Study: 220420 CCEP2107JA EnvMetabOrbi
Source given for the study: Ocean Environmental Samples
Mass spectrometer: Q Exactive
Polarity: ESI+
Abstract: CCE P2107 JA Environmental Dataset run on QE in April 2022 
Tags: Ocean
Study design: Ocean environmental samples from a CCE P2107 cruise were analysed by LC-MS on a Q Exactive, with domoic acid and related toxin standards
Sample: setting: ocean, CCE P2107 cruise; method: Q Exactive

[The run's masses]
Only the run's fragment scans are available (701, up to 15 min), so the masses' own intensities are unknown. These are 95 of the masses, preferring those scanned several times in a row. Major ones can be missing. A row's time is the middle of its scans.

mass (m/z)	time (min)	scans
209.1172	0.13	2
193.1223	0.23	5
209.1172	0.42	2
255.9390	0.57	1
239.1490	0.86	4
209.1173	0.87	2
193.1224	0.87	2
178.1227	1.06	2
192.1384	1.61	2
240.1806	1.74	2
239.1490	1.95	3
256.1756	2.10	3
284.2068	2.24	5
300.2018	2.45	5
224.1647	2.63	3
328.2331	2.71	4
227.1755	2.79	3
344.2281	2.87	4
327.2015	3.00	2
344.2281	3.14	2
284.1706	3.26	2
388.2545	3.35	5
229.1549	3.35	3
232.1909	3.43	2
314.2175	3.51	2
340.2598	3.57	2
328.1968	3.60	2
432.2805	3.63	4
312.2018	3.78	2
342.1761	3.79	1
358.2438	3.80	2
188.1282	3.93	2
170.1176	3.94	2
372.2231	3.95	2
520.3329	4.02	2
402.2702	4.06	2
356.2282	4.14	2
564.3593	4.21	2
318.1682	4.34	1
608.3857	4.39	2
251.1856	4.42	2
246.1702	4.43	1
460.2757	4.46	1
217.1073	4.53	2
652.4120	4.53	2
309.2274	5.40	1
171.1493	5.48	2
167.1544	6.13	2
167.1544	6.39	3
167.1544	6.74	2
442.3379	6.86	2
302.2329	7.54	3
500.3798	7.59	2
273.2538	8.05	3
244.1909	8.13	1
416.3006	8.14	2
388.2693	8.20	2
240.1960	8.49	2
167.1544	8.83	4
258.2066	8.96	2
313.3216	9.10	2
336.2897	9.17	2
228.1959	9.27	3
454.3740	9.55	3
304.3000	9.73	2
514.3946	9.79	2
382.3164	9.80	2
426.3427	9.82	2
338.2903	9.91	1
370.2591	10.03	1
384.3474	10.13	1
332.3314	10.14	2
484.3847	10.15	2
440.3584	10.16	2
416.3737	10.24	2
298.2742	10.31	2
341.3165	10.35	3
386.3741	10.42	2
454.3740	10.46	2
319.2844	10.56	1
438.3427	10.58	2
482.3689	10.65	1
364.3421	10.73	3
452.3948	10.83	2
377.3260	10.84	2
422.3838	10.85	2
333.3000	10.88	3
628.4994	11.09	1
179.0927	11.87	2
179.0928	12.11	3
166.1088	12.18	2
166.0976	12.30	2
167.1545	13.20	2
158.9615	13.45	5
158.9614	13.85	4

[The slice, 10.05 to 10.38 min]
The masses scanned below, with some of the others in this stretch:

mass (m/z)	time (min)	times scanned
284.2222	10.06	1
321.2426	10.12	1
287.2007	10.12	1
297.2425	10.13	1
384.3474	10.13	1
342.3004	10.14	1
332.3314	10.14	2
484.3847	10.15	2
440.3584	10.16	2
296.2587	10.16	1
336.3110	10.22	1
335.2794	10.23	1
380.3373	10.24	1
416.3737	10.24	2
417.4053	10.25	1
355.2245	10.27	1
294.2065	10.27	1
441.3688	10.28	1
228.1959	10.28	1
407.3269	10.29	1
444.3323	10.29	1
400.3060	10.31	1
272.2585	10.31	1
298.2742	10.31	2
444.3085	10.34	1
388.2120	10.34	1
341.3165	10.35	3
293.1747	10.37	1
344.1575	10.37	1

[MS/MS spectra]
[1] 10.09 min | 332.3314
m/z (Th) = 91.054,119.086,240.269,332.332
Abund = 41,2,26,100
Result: Benzyl-dimethyl-tetradecylammonium, CCCCCCCCCCCCCC[N+](C)(C)Cc1ccccc1 or a close isomer (C23H42N, [M]+). (p = 0.99).
Annotated peaks: 91.054 C7H7+ | 240.269 C16H34N+ | 332.332 C23H42N+ (precursor)

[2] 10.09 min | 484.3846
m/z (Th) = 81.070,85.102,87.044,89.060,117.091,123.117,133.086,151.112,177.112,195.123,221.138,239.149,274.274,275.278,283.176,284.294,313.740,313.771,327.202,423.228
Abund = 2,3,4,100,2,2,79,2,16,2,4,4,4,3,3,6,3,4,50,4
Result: Ion C24H54NO8+, likely [M+NH4]+ of C24H50O8; structure open. (p = 0.80).
Annotated peaks: 89.060 C4H9O2+ | 133.086 C6H13O3+ | 177.112 C8H17O4+ | 239.149 C10H23O6+ | 327.202 C14H31O8+
Chance of each structure for C24H50O8 [M+NH4]+: 0.07 CCCCCCCCC(C)OCCOCCOCCOCCOCCOCCOCCO (in silico) | 0.05 CCCCCCCCCCOCCOCCOCCOCCOCCOCCOCCO | 0.05 CCCCCCC(CCC)OCCOCCOCCOCCOCCOCCOCCO | 0.04 CCCCCC(CCCC)OCCOCCOCCOCCOCCOCCOCCO | 0.03 CCCCCCCC(CC)OCCOCCOCCOCCOCCOCCOCCO (in silico) | 0.76 not listed

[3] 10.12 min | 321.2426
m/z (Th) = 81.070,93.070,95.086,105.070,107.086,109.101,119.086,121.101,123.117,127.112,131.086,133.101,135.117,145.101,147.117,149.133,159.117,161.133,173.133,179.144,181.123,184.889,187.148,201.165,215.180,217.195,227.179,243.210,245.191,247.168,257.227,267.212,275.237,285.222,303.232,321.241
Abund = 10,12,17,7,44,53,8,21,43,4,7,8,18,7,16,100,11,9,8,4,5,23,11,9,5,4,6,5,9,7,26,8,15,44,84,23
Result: Ion formula C20H33O3+; adduct and structure open. (p = 1.00).
Annotated peaks: 81.070 C6H9+ | 93.070 C7H9+ | 95.086 C7H11+ | 105.070 C8H9+ | 107.086 C8H11+ | 109.101 C8H13+ | 119.086 C9H11+ | 121.101 C9H13+ | 123.117 C9H15+ | 127.112 C8H15O+ | 131.086 C10H11+ | 133.101 C10H13+ | 135.117 C10H15+ | 145.101 C11H13+ | 147.117 C11H15+ | 149.133 C11H17+ | 159.117 C12H15+ | 161.133 C12H17+ | 173.133 C13H17+ | 179.144 C12H19O+ | 181.123 C11H17O2+ | 187.148 C14H19+ | 201.165 C15H21+ | 215.180 C16H23+ | 217.195 C16H25+ | 227.179 C17H23+ | 243.210 C18H27+ | 245.191 C17H25O+ | 257.227 C19H29+ | 275.237 C19H31O+ | 285.222 C20H29O+ | 303.232 C20H31O2+ | 321.241 C20H33O3+ (precursor)

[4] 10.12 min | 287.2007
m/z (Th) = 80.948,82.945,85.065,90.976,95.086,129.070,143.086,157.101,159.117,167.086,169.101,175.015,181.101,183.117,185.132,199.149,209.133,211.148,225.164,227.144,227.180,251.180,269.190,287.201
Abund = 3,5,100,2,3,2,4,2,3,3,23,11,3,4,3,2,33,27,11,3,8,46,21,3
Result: Ion C19H27O2+, likely [M+H]+ of C19H26O2; structure open. (p = 0.86).
Annotated peaks: 85.065 C5H9O+ | 169.101 C13H13+ | 183.117 C14H15+ | 209.133 C16H17+ | 211.148 C16H19+ | 225.164 C17H21+ | 227.180 C17H23+ | 251.180 C19H23+ | 269.190 C19H25O+ | 287.201 C19H27O2+ (precursor)
Chance of each structure for C19H26O2 [M+H]+: 0.07 CC12CCC3C(=CC=C4CC(O)CCC43C)C1CCC2=O | 0.04 19-Nor-4-hydroxyabieta-8,11,13-trien-7-one, CC(C)c1ccc2c(c1)C(=O)CC1C(C)(O)CCCC21C | 0.89 not listed

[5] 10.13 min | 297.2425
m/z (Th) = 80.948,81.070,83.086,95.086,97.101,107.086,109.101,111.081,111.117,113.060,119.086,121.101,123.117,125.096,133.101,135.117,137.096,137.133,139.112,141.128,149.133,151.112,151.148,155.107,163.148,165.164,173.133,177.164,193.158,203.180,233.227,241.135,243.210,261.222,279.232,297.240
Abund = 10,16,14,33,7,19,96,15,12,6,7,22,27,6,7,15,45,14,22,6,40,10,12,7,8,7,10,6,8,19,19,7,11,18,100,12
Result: Ion formula C18H33O3+; adduct and structure open. (p = 1.00).
Annotated peaks: 81.070 C6H9+ | 83.086 C6H11+ | 95.086 C7H11+ | 97.101 C7H13+ | 107.086 C8H11+ | 109.101 C8H13+ | 111.081 C7H11O+ | 111.117 C8H15+ | 113.060 C6H9O2+ | 119.086 C9H11+ | 121.101 C9H13+ | 123.117 C9H15+ | 125.096 C8H13O+ | 133.101 C10H13+ | 135.117 C10H15+ | 137.096 C9H13O+ | 137.133 C10H17+ | 139.112 C9H15O+ | 141.128 C9H17O+ | 149.133 C11H17+ | 151.112 C10H15O+ | 151.148 C11H19+ | 155.107 C9H15O2+ | 163.148 C12H19+ | 165.164 C12H21+ | 177.164 C13H21+ | 193.158 C13H21O+ | 203.180 C15H23+ | 233.227 C17H29+ | 243.210 C18H27+ | 261.222 C18H29O+ | 279.232 C18H31O2+ | 297.240 C18H33O3+ (precursor)

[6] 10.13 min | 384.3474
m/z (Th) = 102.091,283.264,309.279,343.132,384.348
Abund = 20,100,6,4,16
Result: Ion formula probably C23H46NO3+. (p = 0.85).
Annotated peaks: 102.091 C5H12NO+ | 283.264 C18H35O2+ | 309.279 C20H37O2+ | 384.348 C23H46NO3+ (precursor)
Chance of each structure for C23H45NO3 [M+H]+: 0.10 2-[2-hydroxyethyl(methyl)amino]ethyl (Z)-octadec-9-enoate, CCCCCCCCC=CCCCCCCCC(=O)OCCN(C)CCO | 0.03 Serinolamide A, CCCCCCCCCCCCCC=CCCC(=O)N(C)C(CO)COC | 0.87 not listed

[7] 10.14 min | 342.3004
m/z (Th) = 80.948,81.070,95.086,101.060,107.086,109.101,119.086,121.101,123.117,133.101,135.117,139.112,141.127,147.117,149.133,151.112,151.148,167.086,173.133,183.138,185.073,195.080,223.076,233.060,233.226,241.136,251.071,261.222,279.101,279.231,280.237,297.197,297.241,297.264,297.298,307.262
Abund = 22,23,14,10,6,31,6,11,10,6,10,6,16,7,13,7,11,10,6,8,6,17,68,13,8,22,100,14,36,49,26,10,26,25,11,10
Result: Ion formula probably C20H40NO3+. The call may need more than this one scan.

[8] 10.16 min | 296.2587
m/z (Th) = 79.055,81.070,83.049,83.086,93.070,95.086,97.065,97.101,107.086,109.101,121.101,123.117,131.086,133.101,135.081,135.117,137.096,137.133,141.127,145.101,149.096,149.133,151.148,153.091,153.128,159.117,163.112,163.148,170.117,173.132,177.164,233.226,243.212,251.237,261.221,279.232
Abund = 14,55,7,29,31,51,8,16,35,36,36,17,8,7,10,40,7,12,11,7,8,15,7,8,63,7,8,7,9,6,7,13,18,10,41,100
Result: Ion formula C18H34NO2+; adduct and structure open. (p = 1.00).
Annotated peaks: 79.055 C6H7+ | 81.070 C6H9+ | 83.049 C5H7O+ | 83.086 C6H11+ | 93.070 C7H9+ | 95.086 C7H11+ | 97.065 C6H9O+ | 97.101 C7H13+ | 107.086 C8H11+ | 109.101 C8H13+ | 121.101 C9H13+ | 123.117 C9H15+ | 131.086 C10H11+ | 133.101 C10H13+ | 135.081 C9H11O+ | 135.117 C10H15+ | 137.096 C9H13O+ | 137.133 C10H17+ | 141.127 C9H17O+ | 145.101 C11H13+ | 149.096 C10H13O+ | 149.133 C11H17+ | 151.148 C11H19+ | 153.091 C9H13O2+ | 153.128 C10H17O+ | 159.117 C12H15+ | 163.148 C12H19+ | 170.117 C9H16NO2+ | 177.164 C13H21+ | 233.226 C17H29+ | 243.212 C18H27+ | 251.237 C17H31O+ | 261.221 C18H29O+ | 279.232 C18H31O2+

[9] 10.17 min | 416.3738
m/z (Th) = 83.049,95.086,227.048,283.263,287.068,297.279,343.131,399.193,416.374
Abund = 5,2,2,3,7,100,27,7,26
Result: Ion formula C24H50NO4+; adduct and structure open. (p = 0.98).
Annotated peaks: 83.049 C5H7O+ | 297.279 C19H37O2+ | 416.374 C24H50NO4+ (precursor)

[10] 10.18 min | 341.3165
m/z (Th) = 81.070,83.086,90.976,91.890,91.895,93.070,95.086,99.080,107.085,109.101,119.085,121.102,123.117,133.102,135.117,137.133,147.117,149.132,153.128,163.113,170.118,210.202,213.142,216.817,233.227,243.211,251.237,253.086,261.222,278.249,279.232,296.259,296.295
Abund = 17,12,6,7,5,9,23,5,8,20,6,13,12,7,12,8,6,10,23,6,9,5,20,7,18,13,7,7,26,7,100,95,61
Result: Ion C20H41N2O2+, likely [M+H]+ of C20H40N2O2; structure open. A better scan would help confirm this. (p = 0.84).
Annotated peaks: 81.070 C6H9+ | 83.086 C6H11+ | 93.070 C7H9+ | 95.086 C7H11+ | 99.080 C6H11O+ | 107.085 C8H11+ | 109.101 C8H13+ | 119.085 C9H11+ | 121.102 C9H13+ | 123.117 C9H15+ | 133.102 C10H13+ | 135.117 C10H15+ | 137.133 C10H17+ | 147.117 C11H15+ | 149.132 C11H17+ | 153.128 C10H17O+ | 170.118 C9H16NO2+ | 233.227 C17H29+ | 251.237 C17H31O+ | 278.249 C18H32NO+ | 296.259 C18H34NO2+ | 296.295 C19H38NO+

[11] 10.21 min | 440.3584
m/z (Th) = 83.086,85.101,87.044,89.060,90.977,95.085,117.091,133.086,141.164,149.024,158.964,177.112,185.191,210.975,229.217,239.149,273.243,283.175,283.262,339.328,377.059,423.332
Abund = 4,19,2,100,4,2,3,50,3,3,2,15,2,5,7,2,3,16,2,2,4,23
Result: Ion C22H50NO7+, likely [M+NH4]+ of C22H46O7; structure open. (p = 0.98). Likely class: Organooxygen compounds.
Annotated peaks: 85.101 C6H13+ | 89.060 C4H9O2+ | 133.086 C6H13O3+ | 177.112 C8H17O4+ | 229.217 C14H29O2+ | 283.175 C12H27O7+ | 423.332 C22H47O7+
Chance of each structure for C22H46O7 [M+NH4]+: 0.45 CCCCCCCCCCOCCOCCOCCOCCOCCOCCO | 0.06 CC(C)CCCCCCCOCCOCCOCCOCCOCCOCCO | 0.49 not listed

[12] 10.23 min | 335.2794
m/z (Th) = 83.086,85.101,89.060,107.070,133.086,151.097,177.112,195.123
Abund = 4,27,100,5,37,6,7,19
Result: Ion C18H39O5+, likely [M+H]+ of C18H38O5; structure open. (p = 0.98).
Annotated peaks: 85.101 C6H13+ | 107.070 C4H11O3+ | 151.097 C6H15O4+ | 195.123 C8H19O5+

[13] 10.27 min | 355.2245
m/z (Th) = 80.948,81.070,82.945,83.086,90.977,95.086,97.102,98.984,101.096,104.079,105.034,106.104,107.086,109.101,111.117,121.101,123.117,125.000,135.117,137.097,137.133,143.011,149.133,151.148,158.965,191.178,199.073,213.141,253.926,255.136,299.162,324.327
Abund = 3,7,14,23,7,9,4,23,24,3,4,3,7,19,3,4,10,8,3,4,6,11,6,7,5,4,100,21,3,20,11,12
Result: Ion C16H36O6P+, likely [M+H]+ of C16H35O6P; structure open. (p = 0.95). Likely class: Organic phosphoric acids and derivatives.
Annotated peaks: 81.070 C6H9+ | 83.086 C6H11+ | 95.086 C7H11+ | 97.102 C7H13+ | 98.984 H4O4P+ | 101.096 C6H13O+ | 105.034 C7H5O+ | 107.086 C8H11+ | 109.101 C8H13+ | 121.101 C9H13+ | 123.117 C9H15+ | 125.000 C2H6O4P+ | 137.133 C10H17+ | 143.011 C2H8O5P+ | 149.133 C11H17+ | 151.148 C11H19+ | 199.073 C6H16O5P+ | 255.136 C10H24O5P+ | 299.162 C12H28O6P+
Chance of each structure for C16H35O6P [M+H]+: 0.22 CCCCOCCOP(=O)(OCCCC)OCCOCCCC (in silico) | 0.78 not listed

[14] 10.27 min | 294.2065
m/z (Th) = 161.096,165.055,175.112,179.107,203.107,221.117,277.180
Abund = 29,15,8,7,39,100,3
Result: Ion formula C17H28NO3+; adduct and structure open. (p = 1.00).
Annotated peaks: 161.096 C11H13O+ | 165.055 C9H9O3+ | 175.112 C12H15O+ | 179.107 C11H15O2+ | 221.117 C13H17O3+

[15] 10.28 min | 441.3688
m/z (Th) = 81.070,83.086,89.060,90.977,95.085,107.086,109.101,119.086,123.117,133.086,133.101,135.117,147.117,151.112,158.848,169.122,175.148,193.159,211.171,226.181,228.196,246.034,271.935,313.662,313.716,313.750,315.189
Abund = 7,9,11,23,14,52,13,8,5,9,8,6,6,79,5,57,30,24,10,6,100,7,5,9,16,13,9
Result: Ion formula probably C25H49N2O4+. This ion alone may not settle the call. (p = 0.62).
Annotated peaks: 81.070 C6H9+ | 83.086 C6H11+ | 95.085 C7H11+ | 107.086 C8H11+ | 109.101 C8H13+ | 119.086 C9H11+ | 123.117 C9H15+ | 133.101 C10H13+ | 135.117 C10H15+ | 147.117 C11H15+ | 151.112 C10H15O+ | 169.122 C10H17O2+ | 175.148 C13H19+ | 193.159 C13H21O+ | 226.181 C13H24NO2+ | 228.196 C13H26NO2+

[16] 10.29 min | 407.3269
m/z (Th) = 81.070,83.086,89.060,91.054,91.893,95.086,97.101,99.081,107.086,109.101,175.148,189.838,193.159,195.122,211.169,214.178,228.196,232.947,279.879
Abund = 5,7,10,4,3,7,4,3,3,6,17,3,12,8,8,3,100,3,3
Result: Ion formula probably C24H43N2O3+. This ion alone may not settle the call. (p = 0.72).
Annotated peaks: 81.070 C6H9+ | 83.086 C6H11+ | 91.054 C7H7+ | 95.086 C7H11+ | 109.101 C8H13+ | 175.148 C13H19+ | 193.159 C13H21O+ | 211.169 C13H23O2+ | 228.196 C13H26NO2+

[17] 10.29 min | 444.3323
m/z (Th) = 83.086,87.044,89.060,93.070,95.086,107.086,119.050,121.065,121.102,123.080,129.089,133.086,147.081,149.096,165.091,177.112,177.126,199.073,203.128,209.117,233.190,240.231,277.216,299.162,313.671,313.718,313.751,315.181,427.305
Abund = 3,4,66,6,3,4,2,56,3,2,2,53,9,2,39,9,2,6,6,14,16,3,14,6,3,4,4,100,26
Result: Likely CC(C)(C)CC(C)(C)c1ccc(OCCOCCOCCOCCOCCO)cc1 (C24H42O6, [M+NH4]+). (p = 0.75).
Annotated peaks: 93.070 C7H9+ | 121.065 C8H9O+ | 147.081 C10H11O+ | 165.091 C10H13O2+ | 203.128 C10H19O4+ | 209.117 C12H17O3+ | 233.190 C16H25O+ (piece *CCOc1ccc(C(C)(C)CC(C)(C)C)cc1) | 315.181 C16H27O6+ (piece *c1ccc(OCCOCCOCCOCCOCCO)cc1) | 427.305 C24H43O6+
Chance of each structure for C24H42O6 [M+NH4]+: 0.75 CC(C)(C)CC(C)(C)c1ccc(OCCOCCOCCOCCOCCO)cc1 | 0.25 not listed

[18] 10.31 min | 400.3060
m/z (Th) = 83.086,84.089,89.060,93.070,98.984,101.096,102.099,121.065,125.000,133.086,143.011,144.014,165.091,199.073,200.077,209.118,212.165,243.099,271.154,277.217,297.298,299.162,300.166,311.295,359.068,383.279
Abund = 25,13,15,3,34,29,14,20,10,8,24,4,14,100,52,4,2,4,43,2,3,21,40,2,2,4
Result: Ion C22H42NO5+, likely [M+NH4]+ of C22H38O5; structure open. Much of the strong signal is not assigned to this ion.

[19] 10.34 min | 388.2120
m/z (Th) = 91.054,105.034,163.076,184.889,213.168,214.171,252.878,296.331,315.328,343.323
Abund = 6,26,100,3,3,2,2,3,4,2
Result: Ion formula C22H30NO5+; adduct and structure open. (p = 0.96).
Annotated peaks: 91.054 C7H7+ | 105.034 C7H5O+ | 163.076 C10H11O2+

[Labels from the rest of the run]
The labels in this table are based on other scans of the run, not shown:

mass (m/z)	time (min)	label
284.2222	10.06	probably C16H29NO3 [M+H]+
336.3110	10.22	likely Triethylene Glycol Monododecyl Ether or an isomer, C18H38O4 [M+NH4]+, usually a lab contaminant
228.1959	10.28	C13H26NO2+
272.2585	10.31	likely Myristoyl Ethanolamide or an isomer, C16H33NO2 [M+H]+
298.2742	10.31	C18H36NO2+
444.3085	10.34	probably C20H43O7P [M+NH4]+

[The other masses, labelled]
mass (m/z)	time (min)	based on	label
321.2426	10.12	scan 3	C20H33O3+
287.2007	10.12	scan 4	probably C19H26O2 [M+H]+
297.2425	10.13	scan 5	C18H33O3+
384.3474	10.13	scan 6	tentatively C23H46NO3+
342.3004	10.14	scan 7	tentatively C20H40NO3+
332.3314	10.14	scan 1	Benzyl-dimethyl-tetradecylammonium or an isomer, C23H42N [M]+, usually a lab contaminant
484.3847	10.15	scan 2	probably C24H50O8 [M+NH4]+
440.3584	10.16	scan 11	probably C22H46O7 [M+NH4]+
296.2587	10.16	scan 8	C18H34NO2+
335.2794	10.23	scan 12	probably C18H38O5 [M+H]+
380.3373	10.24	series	probably an ethoxylated polymer, one of a series with steps of C2H4O
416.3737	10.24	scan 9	C24H50NO4+
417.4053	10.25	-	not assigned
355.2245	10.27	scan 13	probably C16H35O6P [M+H]+
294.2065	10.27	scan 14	C17H28NO3+
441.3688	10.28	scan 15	tentatively C25H49N2O4+
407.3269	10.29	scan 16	tentatively C24H43N2O3+
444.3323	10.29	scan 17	likely CC(C)(C)CC(C)(C)c1ccc(OCCOCCOCCOCCOCCO)cc1, C24H42O6 [M+NH4]+, usually a lab contaminant
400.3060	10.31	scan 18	probably C22H38O5 [M+NH4]+ (the spectrum may be mixed)
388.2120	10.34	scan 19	C22H30NO5+
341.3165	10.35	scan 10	probably C20H40N2O2 [M+H]+
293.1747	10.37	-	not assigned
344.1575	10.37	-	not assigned